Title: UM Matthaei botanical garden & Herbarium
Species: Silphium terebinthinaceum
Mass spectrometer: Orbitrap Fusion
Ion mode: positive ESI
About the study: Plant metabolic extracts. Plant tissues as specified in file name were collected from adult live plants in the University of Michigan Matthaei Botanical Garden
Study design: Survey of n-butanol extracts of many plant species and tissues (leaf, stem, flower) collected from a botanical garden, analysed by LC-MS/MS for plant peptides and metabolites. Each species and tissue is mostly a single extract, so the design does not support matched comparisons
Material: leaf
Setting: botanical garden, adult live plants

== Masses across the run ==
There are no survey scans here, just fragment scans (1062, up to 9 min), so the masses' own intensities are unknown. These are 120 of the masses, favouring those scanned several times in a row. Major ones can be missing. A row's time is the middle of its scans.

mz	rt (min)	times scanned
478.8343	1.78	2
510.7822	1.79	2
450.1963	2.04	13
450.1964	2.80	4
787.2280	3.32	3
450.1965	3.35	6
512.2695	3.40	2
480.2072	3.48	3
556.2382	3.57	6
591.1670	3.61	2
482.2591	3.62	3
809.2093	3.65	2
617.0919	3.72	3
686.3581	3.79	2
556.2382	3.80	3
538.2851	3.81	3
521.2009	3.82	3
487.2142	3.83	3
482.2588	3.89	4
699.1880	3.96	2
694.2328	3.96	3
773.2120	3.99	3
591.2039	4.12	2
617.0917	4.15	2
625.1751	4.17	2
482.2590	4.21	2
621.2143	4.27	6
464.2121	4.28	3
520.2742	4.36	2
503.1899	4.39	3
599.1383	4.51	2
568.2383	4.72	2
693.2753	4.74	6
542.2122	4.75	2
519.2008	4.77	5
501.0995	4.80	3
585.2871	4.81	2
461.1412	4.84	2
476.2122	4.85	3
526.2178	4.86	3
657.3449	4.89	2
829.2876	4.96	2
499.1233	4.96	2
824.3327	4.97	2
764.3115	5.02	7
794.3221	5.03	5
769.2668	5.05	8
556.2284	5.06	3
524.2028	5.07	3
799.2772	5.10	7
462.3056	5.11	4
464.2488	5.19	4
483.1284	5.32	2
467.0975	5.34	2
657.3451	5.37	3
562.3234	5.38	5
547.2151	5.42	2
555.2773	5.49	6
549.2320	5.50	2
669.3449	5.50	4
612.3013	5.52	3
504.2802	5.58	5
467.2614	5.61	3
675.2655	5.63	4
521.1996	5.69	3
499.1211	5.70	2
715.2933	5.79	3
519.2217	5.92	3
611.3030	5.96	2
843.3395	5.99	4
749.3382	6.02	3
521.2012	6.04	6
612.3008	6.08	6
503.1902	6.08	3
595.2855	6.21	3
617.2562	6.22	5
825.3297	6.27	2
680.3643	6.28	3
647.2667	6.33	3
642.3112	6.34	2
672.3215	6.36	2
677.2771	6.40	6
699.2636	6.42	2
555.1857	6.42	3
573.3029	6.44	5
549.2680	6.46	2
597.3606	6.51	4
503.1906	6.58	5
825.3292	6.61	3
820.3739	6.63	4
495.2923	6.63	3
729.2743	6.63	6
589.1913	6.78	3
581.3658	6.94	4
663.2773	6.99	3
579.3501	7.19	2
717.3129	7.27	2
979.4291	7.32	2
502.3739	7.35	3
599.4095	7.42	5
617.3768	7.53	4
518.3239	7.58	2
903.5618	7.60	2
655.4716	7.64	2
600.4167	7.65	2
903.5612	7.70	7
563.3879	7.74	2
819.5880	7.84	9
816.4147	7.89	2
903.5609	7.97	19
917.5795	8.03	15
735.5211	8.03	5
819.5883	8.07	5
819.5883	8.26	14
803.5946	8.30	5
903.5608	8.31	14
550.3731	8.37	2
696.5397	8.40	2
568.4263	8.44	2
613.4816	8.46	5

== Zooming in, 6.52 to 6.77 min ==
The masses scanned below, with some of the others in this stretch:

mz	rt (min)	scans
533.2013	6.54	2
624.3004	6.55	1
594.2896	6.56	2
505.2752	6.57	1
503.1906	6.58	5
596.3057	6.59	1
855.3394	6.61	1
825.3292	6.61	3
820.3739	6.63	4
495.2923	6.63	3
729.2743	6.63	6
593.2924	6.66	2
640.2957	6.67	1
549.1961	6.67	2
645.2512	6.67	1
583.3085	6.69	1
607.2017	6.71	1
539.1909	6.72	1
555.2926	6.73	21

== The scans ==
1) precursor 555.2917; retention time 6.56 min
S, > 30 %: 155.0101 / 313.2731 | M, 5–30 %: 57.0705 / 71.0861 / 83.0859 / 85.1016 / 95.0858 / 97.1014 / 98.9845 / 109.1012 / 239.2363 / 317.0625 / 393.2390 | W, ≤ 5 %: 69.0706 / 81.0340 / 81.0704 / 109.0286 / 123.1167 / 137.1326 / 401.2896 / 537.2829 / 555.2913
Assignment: Probably LPI 16:0, C25H49O12P, as [M+H-H2O]+.
Peaks:
- 555.2913 precursor
- 401.2896 C22H41O6+ (loss of C3H7O5P)
- 393.2390 C19H38O6P+ (loss of C6H10O5)
- 317.0625 C9H18O10P+
- 313.2731 C19H37O3+
- 239.2363 C16H31O+
- 155.0101 C3H8O5P+
- 123.1167 C9H15+
- 109.1012 C8H13+
- 109.0286 C6H5O2+
- 98.9845 H4O4P+
- 97.1014 C7H13+
- 95.0858 C7H11+
- 85.1016 C6H13+
- 83.0859 C6H11+
- 81.0704 C6H9+
- 71.0861 C5H11+
- 57.0705 C4H9+

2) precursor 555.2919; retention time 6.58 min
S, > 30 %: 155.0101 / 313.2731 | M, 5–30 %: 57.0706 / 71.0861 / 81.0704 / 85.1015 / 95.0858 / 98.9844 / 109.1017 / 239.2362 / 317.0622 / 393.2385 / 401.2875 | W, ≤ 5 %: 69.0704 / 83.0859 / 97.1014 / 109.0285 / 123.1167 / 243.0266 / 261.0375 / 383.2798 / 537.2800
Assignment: Probably LPI 16:0, C25H49O12P, as [M+H-H2O]+.
Peaks:
- 317.0622 C9H18O10P+
- 313.2731 C19H37O3+
- 239.2362 C16H31O+
- 155.0101 C3H8O5P+
- 109.1017 C8H13+
- 109.0285 C6H5O2+
- 98.9844 H4O4P+
- 95.0858 C7H11+
- 85.1015 C6H13+
- 83.0859 C6H11+
- 81.0704 C6H9+
- 71.0861 C5H11+
- 57.0706 C4H9+

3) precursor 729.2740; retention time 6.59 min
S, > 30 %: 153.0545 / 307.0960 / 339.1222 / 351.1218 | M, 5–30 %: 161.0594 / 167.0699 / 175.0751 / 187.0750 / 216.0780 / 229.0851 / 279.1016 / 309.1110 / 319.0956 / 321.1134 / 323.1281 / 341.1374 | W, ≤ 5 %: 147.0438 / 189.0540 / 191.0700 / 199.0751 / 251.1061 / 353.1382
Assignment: Composition C37H45O15+; not identified further.
Peaks:
- 353.1382 C21H21O5+
- 351.1218 C21H19O5+
- 341.1374 C20H21O5+
- 339.1222 C20H19O5+
- 323.1281 C20H19O4+
- 319.0956 C20H15O4+
- 309.1110 C19H17O4+
- 307.0960 C19H15O4+
- 279.1016 C18H15O3+
- 251.1061 C17H15O2+
- 229.0851 C14H13O3+
- 191.0700 C11H11O3+
- 187.0750 C12H11O2+
- 175.0751 C11H11O2+
- 167.0699 C9H11O3+
- 161.0594 C10H9O2+
- 153.0545 C8H9O3+

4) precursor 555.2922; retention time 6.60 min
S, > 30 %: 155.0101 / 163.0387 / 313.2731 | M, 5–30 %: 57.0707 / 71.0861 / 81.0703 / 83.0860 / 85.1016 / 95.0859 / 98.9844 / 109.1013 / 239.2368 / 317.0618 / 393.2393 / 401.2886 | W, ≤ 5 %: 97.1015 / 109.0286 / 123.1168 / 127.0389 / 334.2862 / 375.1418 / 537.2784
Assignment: Probably LPI 16:0, C25H49O12P, as [M+H-H2O]+.
Peaks:
- 401.2886 C22H41O6+ (loss of C3H7O5P)
- 393.2393 C19H38O6P+ (loss of C6H10O5)
- 313.2731 C19H37O3+
- 239.2368 C16H31O+
- 163.0387 C9H7O3+
- 155.0101 C3H8O5P+
- 109.1013 C8H13+
- 109.0286 C6H5O2+
- 98.9844 H4O4P+
- 95.0859 C7H11+
- 85.1016 C6H13+
- 83.0860 C6H11+
- 81.0703 C6H9+
- 71.0861 C5H11+
- 57.0707 C4H9+

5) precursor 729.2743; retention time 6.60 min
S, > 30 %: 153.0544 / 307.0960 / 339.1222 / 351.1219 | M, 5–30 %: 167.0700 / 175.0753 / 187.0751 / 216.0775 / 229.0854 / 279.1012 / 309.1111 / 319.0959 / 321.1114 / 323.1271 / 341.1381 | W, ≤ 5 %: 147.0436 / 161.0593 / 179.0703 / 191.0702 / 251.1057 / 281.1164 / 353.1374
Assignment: Composition C37H45O15+; not identified further.
Peaks:
- 353.1374 C21H21O5+
- 351.1219 C21H19O5+
- 341.1381 C20H21O5+
- 339.1222 C20H19O5+
- 323.1271 C20H19O4+
- 321.1114 C20H17O4+
- 319.0959 C20H15O4+
- 309.1111 C19H17O4+
- 307.0960 C19H15O4+
- 279.1012 C18H15O3+
- 251.1057 C17H15O2+
- 229.0854 C14H13O3+
- 187.0751 C12H11O2+
- 175.0753 C11H11O2+
- 167.0700 C9H11O3+
- 161.0593 C10H9O2+
- 153.0544 C8H9O3+

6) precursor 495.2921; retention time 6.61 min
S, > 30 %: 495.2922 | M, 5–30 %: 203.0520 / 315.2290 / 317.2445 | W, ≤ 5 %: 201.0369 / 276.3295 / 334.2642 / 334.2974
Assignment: Ion C25H44NaO8+, likely [M+Na]+ of C25H44O8; structure open.
Peaks:
- 495.2922 precursor
- 317.2445 C19H34NaO2+ (loss of C6H10O6)
- 315.2290 C19H32NaO2+ (loss of C6H12O6)
- 203.0520 C6H12NaO6+
- 201.0369 C6H10NaO6+

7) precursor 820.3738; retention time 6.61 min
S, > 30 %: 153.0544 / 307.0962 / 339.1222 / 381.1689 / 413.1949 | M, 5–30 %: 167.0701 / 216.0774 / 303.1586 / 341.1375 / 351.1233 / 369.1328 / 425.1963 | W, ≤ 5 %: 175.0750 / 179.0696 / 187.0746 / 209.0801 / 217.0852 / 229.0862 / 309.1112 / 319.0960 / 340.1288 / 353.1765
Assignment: Tentative composition C41H58NO16+.
Peaks:
- 425.1963 C25H29O6+
- 413.1949 C24H29O6+
- 381.1689 C23H25O5+
- 369.1328 C21H21O6+
- 351.1233 C21H19O5+
- 341.1375 C20H21O5+
- 339.1222 C20H19O5+
- 309.1112 C19H17O4+
- 307.0962 C19H15O4+
- 303.1586 C18H23O4+
- 187.0746 C12H11O2+
- 167.0701 C9H11O3+
- 153.0544 C8H9O3+

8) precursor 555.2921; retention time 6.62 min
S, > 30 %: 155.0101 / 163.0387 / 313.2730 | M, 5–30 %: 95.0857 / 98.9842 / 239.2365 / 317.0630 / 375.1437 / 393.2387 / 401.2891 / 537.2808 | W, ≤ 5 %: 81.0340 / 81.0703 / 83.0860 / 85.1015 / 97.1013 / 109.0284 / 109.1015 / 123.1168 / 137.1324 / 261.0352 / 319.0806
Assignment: Tentatively the lipid LPI 16:0 (C25H49O12P, [M+H-H2O]+).
Peaks:
- 537.2808 C25H46O10P+ (loss of H2O)
- 401.2891 C22H41O6+ (loss of C3H7O5P)
- 393.2387 C19H38O6P+ (loss of C6H10O5)
- 317.0630 C9H18O10P+
- 313.2730 C19H37O3+
- 239.2365 C16H31O+
- 163.0387 C9H7O3+
- 155.0101 C3H8O5P+
- 109.1015 C8H13+
- 98.9842 H4O4P+
- 95.0857 C7H11+
- 83.0860 C6H11+
- 81.0703 C6H9+

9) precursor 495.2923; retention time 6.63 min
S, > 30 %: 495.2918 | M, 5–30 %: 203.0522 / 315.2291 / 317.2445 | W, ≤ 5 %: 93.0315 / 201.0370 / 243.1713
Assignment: Ion C25H44NaO8+, likely [M+Na]+ of C25H44O8; structure open.
Peaks:
- 495.2918 precursor
- 317.2445 C19H34NaO2+ (loss of C6H10O6)
- 315.2291 C19H32NaO2+ (loss of C6H12O6)
- 243.1713 C15H24NaO+
- 203.0522 C6H12NaO6+
- 201.0370 C6H10NaO6+
- 93.0315 C4H6NaO+

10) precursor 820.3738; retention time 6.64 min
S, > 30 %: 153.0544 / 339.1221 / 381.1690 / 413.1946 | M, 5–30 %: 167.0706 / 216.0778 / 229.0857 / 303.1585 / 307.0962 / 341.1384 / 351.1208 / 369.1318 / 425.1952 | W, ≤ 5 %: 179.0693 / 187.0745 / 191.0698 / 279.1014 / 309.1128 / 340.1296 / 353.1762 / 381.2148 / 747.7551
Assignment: Tentative composition C41H58NO16+.
Peaks:
- 425.1952 C25H29O6+
- 413.1946 C24H29O6+
- 381.1690 C23H25O5+
- 341.1384 C20H21O5+
- 339.1221 C20H19O5+
- 307.0962 C19H15O4+
- 303.1585 C18H23O4+
- 229.0857 C14H13O3+
- 216.0778 C13H12O3+•
- 167.0706 C9H11O3+
- 153.0544 C8H9O3+

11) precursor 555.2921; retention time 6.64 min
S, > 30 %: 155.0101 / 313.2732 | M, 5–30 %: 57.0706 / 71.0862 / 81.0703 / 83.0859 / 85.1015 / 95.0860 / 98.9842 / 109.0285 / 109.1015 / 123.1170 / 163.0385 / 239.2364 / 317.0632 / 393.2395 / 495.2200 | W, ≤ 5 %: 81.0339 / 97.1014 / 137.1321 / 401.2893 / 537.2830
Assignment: Probably LPI 16:0, C25H49O12P, as [M+H-H2O]+.
Peaks:
- 401.2893 C22H41O6+ (loss of C3H7O5P)
- 393.2395 C19H38O6P+ (loss of C6H10O5)
- 317.0632 C9H18O10P+
- 313.2732 C19H37O3+
- 239.2364 C16H31O+
- 163.0385 C9H7O3+
- 155.0101 C3H8O5P+
- 123.1170 C9H15+
- 109.1015 C8H13+
- 109.0285 C6H5O2+
- 98.9842 H4O4P+
- 95.0860 C7H11+
- 85.1015 C6H13+
- 83.0859 C6H11+
- 81.0703 C6H9+
- 71.0862 C5H11+
- 57.0706 C4H9+

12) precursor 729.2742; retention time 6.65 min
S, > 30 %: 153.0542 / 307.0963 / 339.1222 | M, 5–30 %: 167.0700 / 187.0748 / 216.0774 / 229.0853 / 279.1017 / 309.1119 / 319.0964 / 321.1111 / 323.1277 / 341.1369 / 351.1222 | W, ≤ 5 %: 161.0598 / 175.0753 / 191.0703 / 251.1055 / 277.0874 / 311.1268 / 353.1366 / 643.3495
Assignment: Composition C37H45O15+; not identified further.
Peaks:
- 351.1222 C21H19O5+
- 339.1222 C20H19O5+
- 323.1277 C20H19O4+
- 321.1111 C20H17O4+
- 319.0964 C20H15O4+
- 309.1119 C19H17O4+
- 307.0963 C19H15O4+
- 279.1017 C18H15O3+
- 229.0853 C14H13O3+
- 187.0748 C12H11O2+
- 175.0753 C11H11O2+
- 167.0700 C9H11O3+
- 161.0598 C10H9O2+
- 153.0542 C8H9O3+

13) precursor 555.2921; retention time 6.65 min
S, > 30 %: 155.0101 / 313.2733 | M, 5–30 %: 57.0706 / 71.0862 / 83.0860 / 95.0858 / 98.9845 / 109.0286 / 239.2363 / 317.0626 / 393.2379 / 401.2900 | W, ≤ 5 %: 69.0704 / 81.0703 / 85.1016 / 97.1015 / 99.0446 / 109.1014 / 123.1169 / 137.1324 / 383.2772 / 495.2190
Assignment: Probably LPI 16:0, C25H49O12P, as [M+H-H2O]+.
Peaks:
- 401.2900 C22H41O6+ (loss of C3H7O5P)
- 317.0626 C9H18O10P+
- 313.2733 C19H37O3+
- 239.2363 C16H31O+
- 155.0101 C3H8O5P+
- 109.1014 C8H13+
- 109.0286 C6H5O2+
- 98.9845 H4O4P+
- 95.0858 C7H11+
- 85.1016 C6H13+
- 83.0860 C6H11+
- 81.0703 C6H9+
- 71.0862 C5H11+
- 57.0706 C4H9+

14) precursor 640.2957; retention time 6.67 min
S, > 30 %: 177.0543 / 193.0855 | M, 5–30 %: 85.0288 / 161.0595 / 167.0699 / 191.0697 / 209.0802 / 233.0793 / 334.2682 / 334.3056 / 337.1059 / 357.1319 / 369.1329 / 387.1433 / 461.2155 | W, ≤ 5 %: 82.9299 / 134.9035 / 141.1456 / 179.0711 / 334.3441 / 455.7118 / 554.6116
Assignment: Tentative composition C31H46NO13+. This ion alone may not settle the call.
Peaks:
- 461.2155 C25H33O8+ (loss of C6H13NO5)
- 387.1433 C21H23O7+
- 209.0802 C11H13O4+
- 193.0855 C11H13O3+
- 191.0697 C11H11O3+
- 179.0711 C10H11O3+
- 177.0543 C10H9O3+
- 167.0699 C9H11O3+
- 161.0595 C10H9O2+
- 85.0288 C4H5O2+

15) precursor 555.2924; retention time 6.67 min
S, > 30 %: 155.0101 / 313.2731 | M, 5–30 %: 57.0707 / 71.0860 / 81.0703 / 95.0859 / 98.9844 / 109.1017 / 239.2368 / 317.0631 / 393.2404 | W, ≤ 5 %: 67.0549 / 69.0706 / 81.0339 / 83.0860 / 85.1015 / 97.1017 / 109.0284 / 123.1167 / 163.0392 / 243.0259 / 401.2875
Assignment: Probably LPI 16:0, C25H49O12P, as [M+H-H2O]+.
Peaks:
- 393.2404 C19H38O6P+ (loss of C6H10O5)
- 317.0631 C9H18O10P+
- 313.2731 C19H37O3+
- 239.2368 C16H31O+
- 155.0101 C3H8O5P+
- 123.1167 C9H15+
- 109.1017 C8H13+
- 109.0284 C6H5O2+
- 98.9844 H4O4P+
- 95.0859 C7H11+
- 85.1015 C6H13+
- 83.0860 C6H11+
- 81.0703 C6H9+
- 71.0860 C5H11+
- 57.0707 C4H9+

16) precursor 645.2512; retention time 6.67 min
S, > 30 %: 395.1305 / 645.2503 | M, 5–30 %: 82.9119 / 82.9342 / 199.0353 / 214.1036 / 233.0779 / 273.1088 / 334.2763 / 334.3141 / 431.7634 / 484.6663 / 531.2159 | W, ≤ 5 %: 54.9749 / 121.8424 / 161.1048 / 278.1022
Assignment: Tentative composition C31H42NaO13+.
Peaks:
- 645.2503 precursor
- 395.1305 C17H24NaO9+
- 273.1088 C14H18NaO4+
- 233.0779 C11H14NaO4+

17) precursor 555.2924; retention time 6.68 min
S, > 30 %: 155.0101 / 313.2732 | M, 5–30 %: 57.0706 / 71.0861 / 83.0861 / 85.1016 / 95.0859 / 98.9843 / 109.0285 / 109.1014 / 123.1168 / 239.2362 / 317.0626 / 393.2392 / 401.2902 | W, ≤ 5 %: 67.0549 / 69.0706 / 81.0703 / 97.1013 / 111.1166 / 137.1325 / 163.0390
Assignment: Probably LPI 16:0, C25H49O12P, as [M+H-H2O]+.
Peaks:
- 401.2902 C22H41O6+ (loss of C3H7O5P)
- 393.2392 C19H38O6P+ (loss of C6H10O5)
- 317.0626 C9H18O10P+
- 313.2732 C19H37O3+
- 239.2362 C16H31O+
- 155.0101 C3H8O5P+
- 123.1168 C9H15+
- 109.1014 C8H13+
- 109.0285 C6H5O2+
- 98.9843 H4O4P+
- 97.1013 C7H13+
- 95.0859 C7H11+
- 85.1016 C6H13+
- 83.0861 C6H11+
- 81.0703 C6H9+
- 71.0861 C5H11+
- 57.0706 C4H9+

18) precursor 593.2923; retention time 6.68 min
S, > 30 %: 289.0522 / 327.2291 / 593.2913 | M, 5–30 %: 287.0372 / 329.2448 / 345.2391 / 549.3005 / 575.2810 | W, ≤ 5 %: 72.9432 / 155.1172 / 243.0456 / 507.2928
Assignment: Tentatively C=C1C(OC2OC(COC(=O)CC(=O)O)C(O)C(O)C2O)CC2C(C)(C)C(O)CCC2(C)C1CCC(C)=CCO or a related isomer (C29H46O11, [M+Na]+). Class: Prenol lipids.
Ranked candidates for C29H46O11 [M+Na]+:
- 0.30 C=C1C(OC2OC(COC(=O)CC(=O)O)C(O)C(O)C2O)CC2C(C)(C)C(O)CCC2(C)C1CCC(C)=CCO
- 0.70 not listed
Peaks:
- 593.2913 precursor
- 575.2810 C29H44NaO10+ (loss of H2O)
- 507.2928 C26H44NaO8+ (loss of C3H2O3)
- 345.2391 C20H34NaO3+
- 329.2448 C20H34NaO2+
- 327.2291 C20H32NaO2+
- 289.0522 C9H14NaO9+
- 287.0372 C9H12NaO9+

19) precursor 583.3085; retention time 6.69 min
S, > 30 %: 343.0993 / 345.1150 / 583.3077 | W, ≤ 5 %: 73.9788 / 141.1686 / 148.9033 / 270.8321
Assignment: Ranked ion formulas (unconfirmed): C28H48NaO11+, score 0.17. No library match.

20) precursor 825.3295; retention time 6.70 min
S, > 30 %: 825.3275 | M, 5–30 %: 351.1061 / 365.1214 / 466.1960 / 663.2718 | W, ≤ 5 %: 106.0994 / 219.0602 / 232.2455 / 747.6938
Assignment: Tentative composition C38H58KO17+. This ion alone may not settle the call.

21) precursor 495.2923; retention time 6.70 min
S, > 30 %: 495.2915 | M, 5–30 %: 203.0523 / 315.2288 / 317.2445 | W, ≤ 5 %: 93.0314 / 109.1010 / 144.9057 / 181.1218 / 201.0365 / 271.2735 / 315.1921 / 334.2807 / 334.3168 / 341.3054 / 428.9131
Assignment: Ion C25H44NaO8+, likely [M+Na]+ of C25H44O8; structure open.
Peaks:
- 495.2915 precursor
- 341.3054 C21H41O3+ (loss of C4H3NaO5)
- 317.2445 C19H34NaO2+ (loss of C6H10O6)
- 315.2288 C19H32NaO2+ (loss of C6H12O6)
- 315.1921 C18H28NaO3+ (loss of C7H16O5)
- 203.0523 C6H12NaO6+
- 201.0365 C6H10NaO6+
- 181.1218 C11H17O2+
- 109.1010 C8H13+
- 93.0314 C4H6NaO+

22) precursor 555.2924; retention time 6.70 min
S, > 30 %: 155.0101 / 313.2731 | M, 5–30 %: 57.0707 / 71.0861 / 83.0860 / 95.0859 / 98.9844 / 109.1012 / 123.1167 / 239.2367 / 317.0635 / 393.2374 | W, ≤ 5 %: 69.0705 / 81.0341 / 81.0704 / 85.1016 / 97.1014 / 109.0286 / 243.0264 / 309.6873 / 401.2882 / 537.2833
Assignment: Probably LPI 16:0, C25H49O12P, as [M+H-H2O]+.
Peaks:
- 317.0635 C9H18O10P+
- 313.2731 C19H37O3+
- 239.2367 C16H31O+
- 155.0101 C3H8O5P+
- 123.1167 C9H15+
- 109.1012 C8H13+
- 109.0286 C6H5O2+
- 98.9844 H4O4P+
- 97.1014 C7H13+
- 95.0859 C7H11+
- 85.1016 C6H13+
- 83.0860 C6H11+
- 81.0704 C6H9+
- 71.0861 C5H11+
- 57.0707 C4H9+

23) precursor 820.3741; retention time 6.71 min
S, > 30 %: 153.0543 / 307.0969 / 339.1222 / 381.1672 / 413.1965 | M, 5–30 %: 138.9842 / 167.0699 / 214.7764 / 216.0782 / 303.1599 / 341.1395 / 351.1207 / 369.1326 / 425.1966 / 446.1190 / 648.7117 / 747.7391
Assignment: Tentative composition C41H58NO16+.
Peaks:
- 425.1966 C25H29O6+
- 413.1965 C24H29O6+
- 369.1326 C21H21O6+
- 339.1222 C20H19O5+
- 307.0969 C19H15O4+
- 303.1599 C18H23O4+
- 167.0699 C9H11O3+
- 153.0543 C8H9O3+

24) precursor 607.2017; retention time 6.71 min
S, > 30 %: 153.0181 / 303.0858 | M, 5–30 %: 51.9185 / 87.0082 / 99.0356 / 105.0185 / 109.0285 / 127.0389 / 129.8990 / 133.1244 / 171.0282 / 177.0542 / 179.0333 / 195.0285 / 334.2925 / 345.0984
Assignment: Ion C29H35O14+, likely [M+H]+ of C29H34O14; structure open.
Peaks:
- 303.0858 C16H15O6+
- 195.0285 C9H7O5+
- 179.0333 C9H7O4+
- 177.0542 C10H9O3+
- 171.0282 C7H7O5+
- 153.0181 C7H5O4+
- 127.0389 C6H7O3+
- 109.0285 C6H5O2+
- 105.0185 C3H5O4+
- 87.0082 C3H3O3+

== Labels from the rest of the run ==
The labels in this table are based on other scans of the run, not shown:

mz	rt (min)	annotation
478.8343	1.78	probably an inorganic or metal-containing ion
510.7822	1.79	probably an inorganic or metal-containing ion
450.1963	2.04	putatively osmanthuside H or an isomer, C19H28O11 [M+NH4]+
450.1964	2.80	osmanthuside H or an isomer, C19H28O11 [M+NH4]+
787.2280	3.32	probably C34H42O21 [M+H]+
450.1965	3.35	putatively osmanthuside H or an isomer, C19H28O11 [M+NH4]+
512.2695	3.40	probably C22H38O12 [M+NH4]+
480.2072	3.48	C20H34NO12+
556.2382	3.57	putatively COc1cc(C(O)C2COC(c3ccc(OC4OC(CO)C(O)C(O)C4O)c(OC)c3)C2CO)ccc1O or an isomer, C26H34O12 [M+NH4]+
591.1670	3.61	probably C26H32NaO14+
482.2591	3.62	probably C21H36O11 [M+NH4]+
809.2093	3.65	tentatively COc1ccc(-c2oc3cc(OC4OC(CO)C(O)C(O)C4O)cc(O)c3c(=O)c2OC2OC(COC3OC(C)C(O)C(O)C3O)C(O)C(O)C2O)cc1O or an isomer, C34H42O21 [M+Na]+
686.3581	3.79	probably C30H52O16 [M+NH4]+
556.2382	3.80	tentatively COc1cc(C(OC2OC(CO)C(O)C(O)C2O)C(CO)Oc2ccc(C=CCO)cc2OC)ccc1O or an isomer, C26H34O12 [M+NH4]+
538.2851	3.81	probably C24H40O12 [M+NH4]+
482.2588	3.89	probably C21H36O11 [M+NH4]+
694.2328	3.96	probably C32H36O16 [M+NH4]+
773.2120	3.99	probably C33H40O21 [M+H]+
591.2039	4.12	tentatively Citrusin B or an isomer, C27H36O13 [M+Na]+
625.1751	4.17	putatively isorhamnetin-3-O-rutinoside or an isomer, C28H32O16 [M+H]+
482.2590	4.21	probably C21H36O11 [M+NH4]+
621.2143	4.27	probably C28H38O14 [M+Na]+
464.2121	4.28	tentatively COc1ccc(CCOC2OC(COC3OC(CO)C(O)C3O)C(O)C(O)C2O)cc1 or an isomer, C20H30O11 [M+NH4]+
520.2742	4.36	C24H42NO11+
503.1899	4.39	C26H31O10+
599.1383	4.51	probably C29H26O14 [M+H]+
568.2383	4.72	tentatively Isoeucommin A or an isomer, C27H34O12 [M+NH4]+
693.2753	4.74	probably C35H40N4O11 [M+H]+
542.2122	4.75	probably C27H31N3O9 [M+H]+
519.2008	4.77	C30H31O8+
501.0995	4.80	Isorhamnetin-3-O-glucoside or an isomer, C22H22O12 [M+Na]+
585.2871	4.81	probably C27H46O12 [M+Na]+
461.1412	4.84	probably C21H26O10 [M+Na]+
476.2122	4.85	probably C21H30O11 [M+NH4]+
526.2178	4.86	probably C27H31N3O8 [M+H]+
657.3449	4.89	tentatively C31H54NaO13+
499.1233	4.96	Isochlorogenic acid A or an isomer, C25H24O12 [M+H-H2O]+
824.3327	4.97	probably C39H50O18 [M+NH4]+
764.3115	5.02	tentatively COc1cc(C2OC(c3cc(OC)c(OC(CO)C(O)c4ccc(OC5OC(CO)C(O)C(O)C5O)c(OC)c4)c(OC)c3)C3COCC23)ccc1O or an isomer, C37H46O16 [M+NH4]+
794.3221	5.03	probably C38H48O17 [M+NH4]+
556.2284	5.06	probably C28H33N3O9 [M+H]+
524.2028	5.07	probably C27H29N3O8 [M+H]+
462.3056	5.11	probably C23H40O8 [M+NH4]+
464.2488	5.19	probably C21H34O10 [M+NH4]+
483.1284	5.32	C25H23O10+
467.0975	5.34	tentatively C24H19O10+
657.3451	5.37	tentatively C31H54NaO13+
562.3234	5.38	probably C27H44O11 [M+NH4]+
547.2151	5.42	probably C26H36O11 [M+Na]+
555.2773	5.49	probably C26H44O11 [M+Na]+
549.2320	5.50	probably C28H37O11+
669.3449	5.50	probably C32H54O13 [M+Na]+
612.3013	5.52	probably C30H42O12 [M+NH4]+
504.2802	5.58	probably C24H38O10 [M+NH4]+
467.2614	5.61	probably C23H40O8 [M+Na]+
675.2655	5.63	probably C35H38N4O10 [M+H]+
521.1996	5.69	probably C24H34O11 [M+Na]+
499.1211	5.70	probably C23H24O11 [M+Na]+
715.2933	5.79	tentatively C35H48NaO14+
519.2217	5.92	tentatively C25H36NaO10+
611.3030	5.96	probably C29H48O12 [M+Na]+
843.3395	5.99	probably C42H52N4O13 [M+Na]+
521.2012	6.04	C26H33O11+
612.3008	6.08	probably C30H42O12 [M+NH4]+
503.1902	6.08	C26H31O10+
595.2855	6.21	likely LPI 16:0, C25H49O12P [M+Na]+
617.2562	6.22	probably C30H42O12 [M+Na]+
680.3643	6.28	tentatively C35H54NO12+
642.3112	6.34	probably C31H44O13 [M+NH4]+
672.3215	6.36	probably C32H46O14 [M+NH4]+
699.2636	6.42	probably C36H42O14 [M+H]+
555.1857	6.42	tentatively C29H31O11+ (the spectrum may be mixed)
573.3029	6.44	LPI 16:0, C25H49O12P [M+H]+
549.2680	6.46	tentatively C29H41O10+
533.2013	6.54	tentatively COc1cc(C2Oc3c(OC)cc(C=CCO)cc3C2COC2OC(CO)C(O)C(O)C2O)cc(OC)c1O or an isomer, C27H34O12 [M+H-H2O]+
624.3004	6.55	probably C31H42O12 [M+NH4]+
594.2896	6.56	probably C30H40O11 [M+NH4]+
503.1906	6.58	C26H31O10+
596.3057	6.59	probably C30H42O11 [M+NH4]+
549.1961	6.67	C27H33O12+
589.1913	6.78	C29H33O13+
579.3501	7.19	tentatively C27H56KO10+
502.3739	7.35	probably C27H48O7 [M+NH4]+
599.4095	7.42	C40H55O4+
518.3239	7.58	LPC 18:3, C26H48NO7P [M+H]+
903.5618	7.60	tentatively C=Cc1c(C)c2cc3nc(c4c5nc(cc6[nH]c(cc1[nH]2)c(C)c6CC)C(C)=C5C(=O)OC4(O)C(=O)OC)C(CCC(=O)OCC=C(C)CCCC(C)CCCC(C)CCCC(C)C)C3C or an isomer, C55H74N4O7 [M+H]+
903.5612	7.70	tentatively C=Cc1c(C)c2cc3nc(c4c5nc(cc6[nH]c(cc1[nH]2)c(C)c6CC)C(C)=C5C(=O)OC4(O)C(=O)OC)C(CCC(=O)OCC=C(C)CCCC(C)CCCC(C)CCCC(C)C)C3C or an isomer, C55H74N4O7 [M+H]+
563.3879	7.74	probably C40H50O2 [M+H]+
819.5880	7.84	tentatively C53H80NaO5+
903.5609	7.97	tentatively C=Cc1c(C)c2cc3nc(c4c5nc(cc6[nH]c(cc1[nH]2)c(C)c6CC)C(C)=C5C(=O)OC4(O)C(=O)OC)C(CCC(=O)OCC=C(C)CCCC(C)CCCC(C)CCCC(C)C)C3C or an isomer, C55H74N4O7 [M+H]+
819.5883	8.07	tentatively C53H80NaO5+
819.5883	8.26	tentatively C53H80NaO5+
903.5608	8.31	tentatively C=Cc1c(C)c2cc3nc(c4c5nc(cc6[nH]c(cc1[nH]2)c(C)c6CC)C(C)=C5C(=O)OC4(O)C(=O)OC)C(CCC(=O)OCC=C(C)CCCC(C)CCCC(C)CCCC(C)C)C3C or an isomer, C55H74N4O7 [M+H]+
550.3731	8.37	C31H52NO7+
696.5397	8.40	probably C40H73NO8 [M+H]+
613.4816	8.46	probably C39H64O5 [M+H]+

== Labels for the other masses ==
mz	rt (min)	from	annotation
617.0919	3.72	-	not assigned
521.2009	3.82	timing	probably [M+H-H2O]+ of the molecule that gives 556.2382 (C26H34O12)
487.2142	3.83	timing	probably [M+Na]+ of the molecule that gives 482.2588 (C21H36O11)
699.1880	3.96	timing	probably [M+Na]+ of the molecule that gives 694.2328 (C32H36O16)
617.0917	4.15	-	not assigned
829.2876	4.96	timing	probably [M+Na]+ of the molecule that gives 824.3327 (C39H50O18)
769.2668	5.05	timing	probably [M+Na]+ of the molecule that gives 764.3115 (C37H46O16)
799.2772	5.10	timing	probably [M+Na]+ of the molecule that gives 794.3221 (C38H48O17)
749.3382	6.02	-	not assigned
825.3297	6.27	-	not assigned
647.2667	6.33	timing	probably [M+Na]+ of the molecule that gives 642.3112 (C31H44O13)
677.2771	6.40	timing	probably [M+Na]+ of the molecule that gives 672.3215 (C32H46O14)
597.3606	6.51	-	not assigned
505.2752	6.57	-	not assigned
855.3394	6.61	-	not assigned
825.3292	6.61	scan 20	tentatively C38H58KO17+
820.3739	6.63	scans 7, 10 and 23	tentatively C41H58NO16+
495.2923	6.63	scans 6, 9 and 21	probably C25H44O8 [M+Na]+
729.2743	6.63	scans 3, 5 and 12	C37H45O15+
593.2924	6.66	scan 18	tentatively C=C1C(OC2OC(COC(=O)CC(=O)O)C(O)C(O)C2O)CC2C(C)(C)C(O)CCC2(C)C1CCC(C)=CCO or an isomer, C29H46O11 [M+Na]+
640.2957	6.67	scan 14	tentatively C31H46NO13+
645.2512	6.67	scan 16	tentatively C31H42NaO13+
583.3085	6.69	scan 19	not assigned
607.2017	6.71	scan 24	probably C29H34O14 [M+H]+
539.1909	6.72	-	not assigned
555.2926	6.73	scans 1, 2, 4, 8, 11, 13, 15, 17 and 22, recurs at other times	likely LPI 16:0, C25H49O12P [M+H-H2O]+ (perhaps background, or a peak's tail)
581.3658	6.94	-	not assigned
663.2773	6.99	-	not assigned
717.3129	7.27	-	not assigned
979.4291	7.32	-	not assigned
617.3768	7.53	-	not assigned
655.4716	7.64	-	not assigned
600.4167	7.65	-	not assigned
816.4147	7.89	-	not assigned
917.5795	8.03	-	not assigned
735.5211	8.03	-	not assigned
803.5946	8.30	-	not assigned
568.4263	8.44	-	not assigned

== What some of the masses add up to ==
- At 3.80 min, 2 masses probably come from one molecule, tentatively COc1cc(C(OC2OC(CO)C(O)C(O)C2O)C(CO)Oc2ccc(C=CCO)cc2OC)ccc1O or an isomer (C26H34O12): 556.2382 [M+NH4]+ and 521.2009 [M+H-H2O]+.
- At 3.89 min, 2 masses probably come from one molecule, C21H36O11: 482.2588 [M+NH4]+ and 487.2142 [M+Na]+.
- At 3.96 min, 2 masses probably come from one molecule, C32H36O16: 694.2328 [M+NH4]+ and 699.1880 [M+Na]+.
- At 4.97 min, 2 masses probably come from one molecule, C39H50O18: 824.3327 [M+NH4]+ and 829.2876 [M+Na]+.
- At 5.02 min, 2 masses probably come from one molecule, tentatively COc1cc(C2OC(c3cc(OC)c(OC(CO)C(O)c4ccc(OC5OC(CO)C(O)C(O)C5O)c(OC)c4)c(OC)c3)C3COCC23)ccc1O or an isomer (C37H46O16): 764.3115 [M+NH4]+ and 769.2668 [M+Na]+.
- At 5.03 min, 2 masses probably come from one molecule, C38H48O17: 794.3221 [M+NH4]+ and 799.2772 [M+Na]+.
- At 6.34 min, 2 masses probably come from one molecule, C31H44O13: 642.3112 [M+NH4]+ and 647.2667 [M+Na]+.
- At 6.36 min, 2 masses probably come from one molecule, C32H46O14: 672.3215 [M+NH4]+ and 677.2771 [M+Na]+.